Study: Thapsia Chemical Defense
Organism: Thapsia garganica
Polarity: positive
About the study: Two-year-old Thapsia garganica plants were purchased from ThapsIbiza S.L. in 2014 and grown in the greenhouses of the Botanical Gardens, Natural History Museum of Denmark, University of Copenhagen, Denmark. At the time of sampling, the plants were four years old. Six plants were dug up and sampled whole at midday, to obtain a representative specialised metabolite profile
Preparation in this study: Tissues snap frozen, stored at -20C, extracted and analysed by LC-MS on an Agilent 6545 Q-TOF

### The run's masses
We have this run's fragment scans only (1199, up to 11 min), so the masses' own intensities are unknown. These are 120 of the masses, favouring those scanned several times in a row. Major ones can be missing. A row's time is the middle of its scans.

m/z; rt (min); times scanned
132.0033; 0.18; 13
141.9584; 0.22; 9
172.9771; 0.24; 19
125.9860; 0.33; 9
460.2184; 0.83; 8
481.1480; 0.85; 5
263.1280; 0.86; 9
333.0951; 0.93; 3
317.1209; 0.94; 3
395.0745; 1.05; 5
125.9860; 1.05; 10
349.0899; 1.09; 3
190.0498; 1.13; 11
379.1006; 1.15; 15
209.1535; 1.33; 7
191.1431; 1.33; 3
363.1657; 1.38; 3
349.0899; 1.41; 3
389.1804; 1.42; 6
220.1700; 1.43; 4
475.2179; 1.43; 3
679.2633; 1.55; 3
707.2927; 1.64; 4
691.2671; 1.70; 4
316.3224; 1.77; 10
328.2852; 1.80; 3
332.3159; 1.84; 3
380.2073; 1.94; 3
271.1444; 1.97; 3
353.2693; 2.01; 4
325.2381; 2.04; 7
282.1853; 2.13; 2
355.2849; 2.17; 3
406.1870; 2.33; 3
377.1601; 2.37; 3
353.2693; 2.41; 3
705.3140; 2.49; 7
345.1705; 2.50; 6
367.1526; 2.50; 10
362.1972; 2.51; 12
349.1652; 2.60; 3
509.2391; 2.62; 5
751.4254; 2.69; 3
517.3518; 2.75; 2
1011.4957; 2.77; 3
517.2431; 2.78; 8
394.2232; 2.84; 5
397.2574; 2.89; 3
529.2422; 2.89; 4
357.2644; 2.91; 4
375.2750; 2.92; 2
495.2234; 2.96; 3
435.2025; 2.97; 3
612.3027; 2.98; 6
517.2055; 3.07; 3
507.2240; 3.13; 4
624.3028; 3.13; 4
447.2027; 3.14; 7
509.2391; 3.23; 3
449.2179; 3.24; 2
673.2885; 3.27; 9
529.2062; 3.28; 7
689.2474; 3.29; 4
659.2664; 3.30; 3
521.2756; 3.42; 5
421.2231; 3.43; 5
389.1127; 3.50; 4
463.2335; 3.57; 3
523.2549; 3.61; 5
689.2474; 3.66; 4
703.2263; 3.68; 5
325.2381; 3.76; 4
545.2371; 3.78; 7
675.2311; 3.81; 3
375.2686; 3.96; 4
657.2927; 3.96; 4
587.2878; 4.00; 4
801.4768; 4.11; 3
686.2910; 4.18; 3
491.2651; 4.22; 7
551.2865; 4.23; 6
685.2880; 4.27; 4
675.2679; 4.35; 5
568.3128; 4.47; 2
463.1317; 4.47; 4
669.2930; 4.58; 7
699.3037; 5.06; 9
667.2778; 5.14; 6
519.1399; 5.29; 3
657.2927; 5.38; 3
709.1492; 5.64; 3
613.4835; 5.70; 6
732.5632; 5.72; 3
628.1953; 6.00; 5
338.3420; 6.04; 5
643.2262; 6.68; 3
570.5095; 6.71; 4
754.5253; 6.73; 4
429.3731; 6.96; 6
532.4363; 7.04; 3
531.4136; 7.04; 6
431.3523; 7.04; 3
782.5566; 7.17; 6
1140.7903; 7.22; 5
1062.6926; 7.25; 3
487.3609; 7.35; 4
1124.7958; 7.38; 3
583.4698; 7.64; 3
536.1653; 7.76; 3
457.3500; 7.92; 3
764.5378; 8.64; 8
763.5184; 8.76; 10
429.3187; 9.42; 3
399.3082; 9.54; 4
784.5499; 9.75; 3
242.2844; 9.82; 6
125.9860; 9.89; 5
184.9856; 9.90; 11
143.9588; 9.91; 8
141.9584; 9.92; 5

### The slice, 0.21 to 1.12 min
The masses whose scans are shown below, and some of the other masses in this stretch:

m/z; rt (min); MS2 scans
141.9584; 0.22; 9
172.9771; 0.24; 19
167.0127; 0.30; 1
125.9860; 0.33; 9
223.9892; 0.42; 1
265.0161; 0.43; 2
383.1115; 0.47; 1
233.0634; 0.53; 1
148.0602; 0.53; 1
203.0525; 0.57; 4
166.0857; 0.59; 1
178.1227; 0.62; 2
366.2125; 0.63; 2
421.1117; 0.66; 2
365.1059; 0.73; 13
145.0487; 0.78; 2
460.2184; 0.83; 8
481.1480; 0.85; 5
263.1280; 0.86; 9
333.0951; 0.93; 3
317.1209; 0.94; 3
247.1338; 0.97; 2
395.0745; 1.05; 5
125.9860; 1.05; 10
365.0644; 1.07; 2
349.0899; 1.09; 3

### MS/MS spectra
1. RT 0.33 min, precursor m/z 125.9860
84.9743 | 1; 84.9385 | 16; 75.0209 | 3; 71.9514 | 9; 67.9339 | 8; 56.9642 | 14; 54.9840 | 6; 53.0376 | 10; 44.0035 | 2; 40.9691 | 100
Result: Likely inorganic or metal-containing ion.

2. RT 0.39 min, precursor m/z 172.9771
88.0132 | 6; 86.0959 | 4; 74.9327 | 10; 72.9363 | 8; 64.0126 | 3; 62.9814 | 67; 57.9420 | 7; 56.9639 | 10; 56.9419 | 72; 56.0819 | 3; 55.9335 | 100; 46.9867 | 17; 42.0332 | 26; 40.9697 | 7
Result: Likely inorganic or metal-containing ion.

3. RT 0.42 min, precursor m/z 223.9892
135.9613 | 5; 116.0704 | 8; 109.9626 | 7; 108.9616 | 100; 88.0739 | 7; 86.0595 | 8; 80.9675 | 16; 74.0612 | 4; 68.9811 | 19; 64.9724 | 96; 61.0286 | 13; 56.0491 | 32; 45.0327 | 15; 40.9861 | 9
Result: Likely inorganic or metal-containing ion.

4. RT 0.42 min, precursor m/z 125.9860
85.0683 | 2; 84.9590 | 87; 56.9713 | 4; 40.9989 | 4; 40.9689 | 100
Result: Likely inorganic or metal-containing ion. This scan alone may not settle the call.

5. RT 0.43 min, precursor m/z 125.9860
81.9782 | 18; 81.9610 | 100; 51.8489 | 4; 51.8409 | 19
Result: Likely inorganic or metal-containing ion. This scan alone may not settle the call.

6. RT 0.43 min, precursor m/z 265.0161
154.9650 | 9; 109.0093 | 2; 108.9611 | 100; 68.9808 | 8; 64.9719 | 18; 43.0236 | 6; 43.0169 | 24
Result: Likely inorganic or metal-containing ion.

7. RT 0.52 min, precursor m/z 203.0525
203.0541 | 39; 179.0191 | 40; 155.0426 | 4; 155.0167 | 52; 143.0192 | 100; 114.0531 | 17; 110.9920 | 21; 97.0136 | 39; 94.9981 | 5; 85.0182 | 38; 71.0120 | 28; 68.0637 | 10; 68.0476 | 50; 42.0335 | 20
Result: Best ion formula, uncertain: C6H12NaO6+. Possibly formed in the source. Some main peaks are unassigned, so the spectrum may be mixed.

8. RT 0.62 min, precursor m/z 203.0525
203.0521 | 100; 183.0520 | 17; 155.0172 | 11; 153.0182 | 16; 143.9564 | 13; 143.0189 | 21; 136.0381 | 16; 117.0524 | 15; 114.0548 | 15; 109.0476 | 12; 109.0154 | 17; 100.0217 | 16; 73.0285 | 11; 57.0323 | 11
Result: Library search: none. Formula: undetermined. Precursor loses C3H2O3 to 117.0524. Small ions: 73.0285 C3H5O2+, 57.0323 C3H5O+.

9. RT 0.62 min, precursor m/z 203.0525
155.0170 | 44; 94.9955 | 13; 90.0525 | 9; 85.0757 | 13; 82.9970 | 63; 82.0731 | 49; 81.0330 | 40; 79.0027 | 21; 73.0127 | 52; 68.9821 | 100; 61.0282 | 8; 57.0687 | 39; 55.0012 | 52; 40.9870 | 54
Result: Best ion formula, uncertain: C6H12NaO6+. Possibly formed in the source. Some main peaks are unassigned, so the spectrum may be mixed.

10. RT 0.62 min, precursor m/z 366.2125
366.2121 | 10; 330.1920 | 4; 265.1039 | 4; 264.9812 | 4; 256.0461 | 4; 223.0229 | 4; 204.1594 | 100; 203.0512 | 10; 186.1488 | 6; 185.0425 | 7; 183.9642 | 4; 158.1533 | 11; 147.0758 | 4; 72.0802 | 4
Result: Likely formula C16H31NO8 ([M+H]+, ion C16H32NO8+).
Peak assignments: 366.2121 = precursor; 330.1920 = C16H28NO6+ (loss of 2 H2O); 204.1594 = C10H22NO3+; 186.1488 = C10H20NO2+; 158.1533 = C9H20NO+

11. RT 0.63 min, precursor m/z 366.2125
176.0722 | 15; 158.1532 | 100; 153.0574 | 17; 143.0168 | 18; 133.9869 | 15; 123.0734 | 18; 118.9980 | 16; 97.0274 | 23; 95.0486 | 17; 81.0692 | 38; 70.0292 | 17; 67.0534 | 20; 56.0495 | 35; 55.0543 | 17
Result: Likely formula C16H31NO8 ([M+H]+, ion C16H32NO8+). This scan alone may not settle the call.
Peak assignments: 158.1532 = C9H20NO+; 153.0574 = C11H7N+•; 118.9980 = C3H3O5+; 97.0274 = C5H5O2+; 95.0486 = C6H7O+; 81.0692 = C6H9+; 70.0292 = C3H4NO+; 67.0534 = C5H7+; 56.0495 = C3H6N+; 55.0543 = C4H7+

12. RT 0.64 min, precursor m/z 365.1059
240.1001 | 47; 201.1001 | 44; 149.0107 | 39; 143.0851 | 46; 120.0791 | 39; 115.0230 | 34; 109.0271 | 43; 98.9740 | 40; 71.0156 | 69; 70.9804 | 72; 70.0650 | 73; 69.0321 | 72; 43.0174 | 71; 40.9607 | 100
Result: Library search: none. Formula: undetermined. Small ions: 143.0851 C11H11+, 70.0650 C4H8N+, 43.0174 C2H3O+.

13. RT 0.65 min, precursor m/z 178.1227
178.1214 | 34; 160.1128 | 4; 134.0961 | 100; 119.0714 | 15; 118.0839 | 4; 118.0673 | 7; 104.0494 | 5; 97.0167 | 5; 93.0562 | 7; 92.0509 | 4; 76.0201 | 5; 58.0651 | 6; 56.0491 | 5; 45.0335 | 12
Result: Likely formula C11H15NO ([M+H]+, ion C11H16NO+).
Peak assignments: 178.1214 = precursor; 160.1128 = C11H14N+ (loss of H2O); 134.0961 = C9H12N+ (loss of C2H4O); 104.0494 = C7H6N+ (loss of C4H10O); 58.0651 = C3H8N+; 56.0491 = C3H6N+; 45.0335 = C2H5O+

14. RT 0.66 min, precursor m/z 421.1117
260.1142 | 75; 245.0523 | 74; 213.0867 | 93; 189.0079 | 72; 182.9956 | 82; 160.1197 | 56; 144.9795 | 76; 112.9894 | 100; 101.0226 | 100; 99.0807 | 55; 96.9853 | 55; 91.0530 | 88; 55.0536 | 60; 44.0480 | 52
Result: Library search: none. Formula: undetermined. Small ions: 101.0226 C4H5O3+, 99.0807 C6H11O+, 55.0536 C4H7+.

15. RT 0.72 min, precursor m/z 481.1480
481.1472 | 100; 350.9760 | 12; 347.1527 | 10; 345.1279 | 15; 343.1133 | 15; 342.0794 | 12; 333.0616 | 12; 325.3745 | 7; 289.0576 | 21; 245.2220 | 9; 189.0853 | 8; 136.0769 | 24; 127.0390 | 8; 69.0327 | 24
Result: Composition C21H30KO10+; not identified further. This ion alone may not settle the call.

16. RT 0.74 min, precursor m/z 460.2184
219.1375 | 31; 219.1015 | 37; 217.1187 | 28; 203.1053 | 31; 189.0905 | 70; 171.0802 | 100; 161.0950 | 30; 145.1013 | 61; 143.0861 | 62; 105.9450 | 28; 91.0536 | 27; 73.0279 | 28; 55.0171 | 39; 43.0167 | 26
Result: Best ion formula, uncertain: C21H34NO10+.
Peak assignments: 219.1375 = C14H19O2+; 219.1015 = C13H15O3+; 203.1053 = C13H15O2+; 189.0905 = C12H13O2+; 171.0802 = C12H11O+; 161.0950 = C11H13O+; 145.1013 = C11H13+; 143.0861 = C11H11+; 91.0536 = C7H7+; 73.0279 = C3H5O2+; 55.0171 = C3H3O+; 43.0167 = C2H3O+

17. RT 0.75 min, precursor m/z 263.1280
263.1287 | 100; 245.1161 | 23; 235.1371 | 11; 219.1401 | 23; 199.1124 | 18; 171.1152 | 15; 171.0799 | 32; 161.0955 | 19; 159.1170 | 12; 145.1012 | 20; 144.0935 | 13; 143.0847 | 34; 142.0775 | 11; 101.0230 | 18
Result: Likely formula C15H18O4 ([M+H]+, ion C15H19O4+).
Peak assignments: 263.1287 = precursor; 245.1161 = C15H17O3+ (loss of H2O); 199.1124 = C14H15O+ (loss of CH2O2 + H2O); 171.1152 = C13H15+ (loss of C2H4O4); 171.0799 = C12H11O+ (loss of C3H8O3); 161.0955 = C11H13O+; 159.1170 = C12H15+; 145.1012 = C11H13+; 144.0935 = C11H12+•; 143.0847 = C11H11+; 142.0775 = C11H10+•; 101.0230 = C4H5O3+

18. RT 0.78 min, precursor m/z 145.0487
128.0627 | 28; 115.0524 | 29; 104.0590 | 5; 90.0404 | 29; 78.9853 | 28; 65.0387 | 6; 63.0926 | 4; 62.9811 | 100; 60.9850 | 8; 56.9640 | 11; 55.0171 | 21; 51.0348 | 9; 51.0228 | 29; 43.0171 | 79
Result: Best ion formula, uncertain: C6H9O4+. This scan alone may not settle the call. Some main peaks are unassigned, so the spectrum may be mixed.

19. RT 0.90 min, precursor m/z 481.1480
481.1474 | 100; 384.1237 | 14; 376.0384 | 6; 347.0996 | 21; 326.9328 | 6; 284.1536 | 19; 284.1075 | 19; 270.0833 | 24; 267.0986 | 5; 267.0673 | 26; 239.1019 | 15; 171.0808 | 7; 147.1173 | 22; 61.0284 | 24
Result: Best ion formula, uncertain: C21H30KO10+. This ion alone may not settle the call.

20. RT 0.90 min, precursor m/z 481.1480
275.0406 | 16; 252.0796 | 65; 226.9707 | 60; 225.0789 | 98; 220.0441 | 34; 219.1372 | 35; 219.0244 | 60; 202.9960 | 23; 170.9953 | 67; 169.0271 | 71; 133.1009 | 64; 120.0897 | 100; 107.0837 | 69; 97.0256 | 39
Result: Best ion formula, uncertain: C21H30KO10+. This ion alone may not settle the call. Some main peaks are unassigned, so the spectrum may be mixed.

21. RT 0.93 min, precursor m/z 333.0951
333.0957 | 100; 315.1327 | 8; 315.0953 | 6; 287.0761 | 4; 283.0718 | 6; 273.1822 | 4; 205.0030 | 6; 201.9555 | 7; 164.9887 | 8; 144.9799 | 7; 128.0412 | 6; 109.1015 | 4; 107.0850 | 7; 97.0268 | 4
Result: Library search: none. Formula: undetermined. Small ions: 109.1015 C8H13+, 107.0850 C8H11+.

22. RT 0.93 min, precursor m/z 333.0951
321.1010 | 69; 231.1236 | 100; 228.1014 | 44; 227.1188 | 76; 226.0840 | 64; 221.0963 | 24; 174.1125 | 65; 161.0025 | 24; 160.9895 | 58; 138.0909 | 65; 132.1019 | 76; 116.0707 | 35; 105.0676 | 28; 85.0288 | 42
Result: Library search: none. Formula: undetermined. Small ions: 116.0707 C5H10NO2+, 85.0288 C4H5O2+.

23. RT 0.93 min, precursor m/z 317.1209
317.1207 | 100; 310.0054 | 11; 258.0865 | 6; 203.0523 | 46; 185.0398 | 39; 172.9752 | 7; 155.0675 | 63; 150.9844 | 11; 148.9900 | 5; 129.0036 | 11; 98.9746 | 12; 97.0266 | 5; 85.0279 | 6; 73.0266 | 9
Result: Likely formula C12H22O8 ([M+Na]+, ion C12H22NaO8+).
Peak assignments: 317.1207 = precursor; 203.0523 = C6H12NaO6+; 155.0675 = C6H12NaO3+; 97.0266 = C3H6NaO2+; 85.0279 = C4H5O2+

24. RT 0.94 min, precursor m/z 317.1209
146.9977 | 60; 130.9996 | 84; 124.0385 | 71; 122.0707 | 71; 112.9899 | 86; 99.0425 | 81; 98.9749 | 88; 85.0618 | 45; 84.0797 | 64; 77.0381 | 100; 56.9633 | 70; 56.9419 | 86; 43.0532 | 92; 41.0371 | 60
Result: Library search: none. Formula: undetermined. Small ions: 84.0797 C5H10N+, 77.0381 C6H5+, 43.0532 C3H7+.

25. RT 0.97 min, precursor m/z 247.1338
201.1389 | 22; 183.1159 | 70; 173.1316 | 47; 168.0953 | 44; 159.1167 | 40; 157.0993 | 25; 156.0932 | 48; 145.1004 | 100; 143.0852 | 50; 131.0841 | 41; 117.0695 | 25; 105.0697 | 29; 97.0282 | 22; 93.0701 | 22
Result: Likely formula C15H18O3 ([M+H]+, ion C15H19O3+).
Possible structures for C15H18O3 [M+H]+ (probability): Leucodin, CC1=CC(=O)C2=C(C)CCC3C(C)C(=O)OC3C12: 0.14; C=C1C(=O)OC2C1CC(C)(C=O)C1CC=C(C)C21: 0.03; something else: 0.83
Peak assignments: 183.1159 = C14H15+ (loss of CH2O2 + H2O); 173.1316 = C13H17+ (loss of C2H2O3); 159.1167 = C12H15+ (loss of C3H4O3); 156.0932 = C12H12+•; 145.1004 = C11H13+; 143.0852 = C11H11+; 131.0841 = C10H11+; 117.0695 = C9H9+; 105.0697 = C8H9+; 97.0282 = C5H5O2+; 93.0701 = C7H9+

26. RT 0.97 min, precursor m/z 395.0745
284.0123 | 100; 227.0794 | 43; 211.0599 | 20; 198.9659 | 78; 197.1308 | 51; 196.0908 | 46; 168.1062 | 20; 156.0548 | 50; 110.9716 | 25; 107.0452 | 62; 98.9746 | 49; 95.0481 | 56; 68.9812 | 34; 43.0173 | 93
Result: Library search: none. Formula: undetermined. Small ions: 156.0548 C9H6N3+, 43.0173 C2H3O+.

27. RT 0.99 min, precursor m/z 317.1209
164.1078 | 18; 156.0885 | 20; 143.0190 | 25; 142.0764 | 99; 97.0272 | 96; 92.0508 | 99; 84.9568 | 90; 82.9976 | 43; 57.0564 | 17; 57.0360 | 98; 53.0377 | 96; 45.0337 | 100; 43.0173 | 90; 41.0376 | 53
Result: Best ion formula, uncertain: C12H22NaO8+. This scan alone may not settle the call.
Peak assignments: 142.0764 = C11H10+•; 97.0272 = C5H5O2+; 53.0377 = C4H5+; 45.0337 = C2H5O+; 43.0173 = C2H3O+; 41.0376 = C3H5+

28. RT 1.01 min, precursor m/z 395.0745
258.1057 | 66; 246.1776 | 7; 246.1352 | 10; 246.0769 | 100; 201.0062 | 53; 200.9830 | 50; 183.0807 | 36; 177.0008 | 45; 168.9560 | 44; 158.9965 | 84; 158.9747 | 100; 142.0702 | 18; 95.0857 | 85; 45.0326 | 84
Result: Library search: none. Formula: undetermined. Small ions: 95.0857 C7H11+, 45.0326 C2H5O+.

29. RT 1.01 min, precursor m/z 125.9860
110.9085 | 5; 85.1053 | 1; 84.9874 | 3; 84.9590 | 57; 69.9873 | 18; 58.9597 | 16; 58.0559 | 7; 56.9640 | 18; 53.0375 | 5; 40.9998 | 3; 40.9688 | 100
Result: Likely inorganic or metal-containing ion.

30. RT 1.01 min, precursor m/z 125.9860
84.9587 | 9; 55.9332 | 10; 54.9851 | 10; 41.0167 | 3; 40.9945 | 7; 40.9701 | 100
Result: Likely inorganic or metal-containing ion.

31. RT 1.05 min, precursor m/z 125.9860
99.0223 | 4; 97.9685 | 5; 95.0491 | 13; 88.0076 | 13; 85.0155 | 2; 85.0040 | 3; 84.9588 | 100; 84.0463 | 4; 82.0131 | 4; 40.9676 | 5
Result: Likely calcium adduct ion: CaC3H4NO2+.

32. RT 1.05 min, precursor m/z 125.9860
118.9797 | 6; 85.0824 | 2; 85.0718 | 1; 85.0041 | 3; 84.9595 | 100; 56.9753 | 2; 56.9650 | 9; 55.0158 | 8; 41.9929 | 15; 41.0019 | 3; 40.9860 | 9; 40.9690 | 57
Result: Likely inorganic or metal-containing ion.

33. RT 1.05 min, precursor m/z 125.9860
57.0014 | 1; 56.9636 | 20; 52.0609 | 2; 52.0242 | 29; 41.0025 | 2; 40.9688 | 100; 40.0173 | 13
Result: Likely inorganic or metal-containing ion.

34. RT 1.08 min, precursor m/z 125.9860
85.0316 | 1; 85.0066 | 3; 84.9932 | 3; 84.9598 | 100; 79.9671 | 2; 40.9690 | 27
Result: Likely inorganic or metal-containing ion.

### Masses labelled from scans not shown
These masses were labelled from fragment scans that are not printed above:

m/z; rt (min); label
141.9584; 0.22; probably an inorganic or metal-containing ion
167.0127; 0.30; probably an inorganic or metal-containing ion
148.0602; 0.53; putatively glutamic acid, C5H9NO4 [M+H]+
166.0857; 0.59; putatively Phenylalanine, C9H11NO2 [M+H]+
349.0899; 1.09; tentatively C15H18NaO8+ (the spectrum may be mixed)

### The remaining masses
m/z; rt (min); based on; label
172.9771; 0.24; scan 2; probably an inorganic or metal-containing ion
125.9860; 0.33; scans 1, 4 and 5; probably an inorganic or metal-containing ion
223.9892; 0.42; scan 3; probably an inorganic or metal-containing ion
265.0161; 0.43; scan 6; probably an inorganic or metal-containing ion
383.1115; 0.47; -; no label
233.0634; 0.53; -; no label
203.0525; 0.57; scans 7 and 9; tentatively C6H12NaO6+ (the spectrum may be mixed)
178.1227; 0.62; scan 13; probably C11H15NO [M+H]+
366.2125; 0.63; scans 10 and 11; probably C16H31NO8 [M+H]+
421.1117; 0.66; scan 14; no label
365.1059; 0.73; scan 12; no label
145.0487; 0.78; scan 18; tentatively C6H9O4+ (the spectrum may be mixed)
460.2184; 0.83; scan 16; tentatively C21H34NO10+
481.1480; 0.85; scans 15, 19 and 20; probably C21H30KO10+
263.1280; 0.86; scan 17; probably C15H18O4 [M+H]+
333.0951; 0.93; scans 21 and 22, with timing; probably [M+K]+ of the molecule that gives 317.1209 (C12H22O8)
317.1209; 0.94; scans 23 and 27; probably C12H22O8 [M+Na]+
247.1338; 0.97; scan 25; probably C15H18O3 [M+H]+
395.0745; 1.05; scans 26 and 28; no label
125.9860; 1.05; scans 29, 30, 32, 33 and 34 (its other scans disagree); probably an inorganic or metal-containing ion
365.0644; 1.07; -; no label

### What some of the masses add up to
- At 0.94 min, 2 masses probably come from one molecule, C12H22O8: 317.1209 [M+Na]+ and 333.0951 [M+K]+.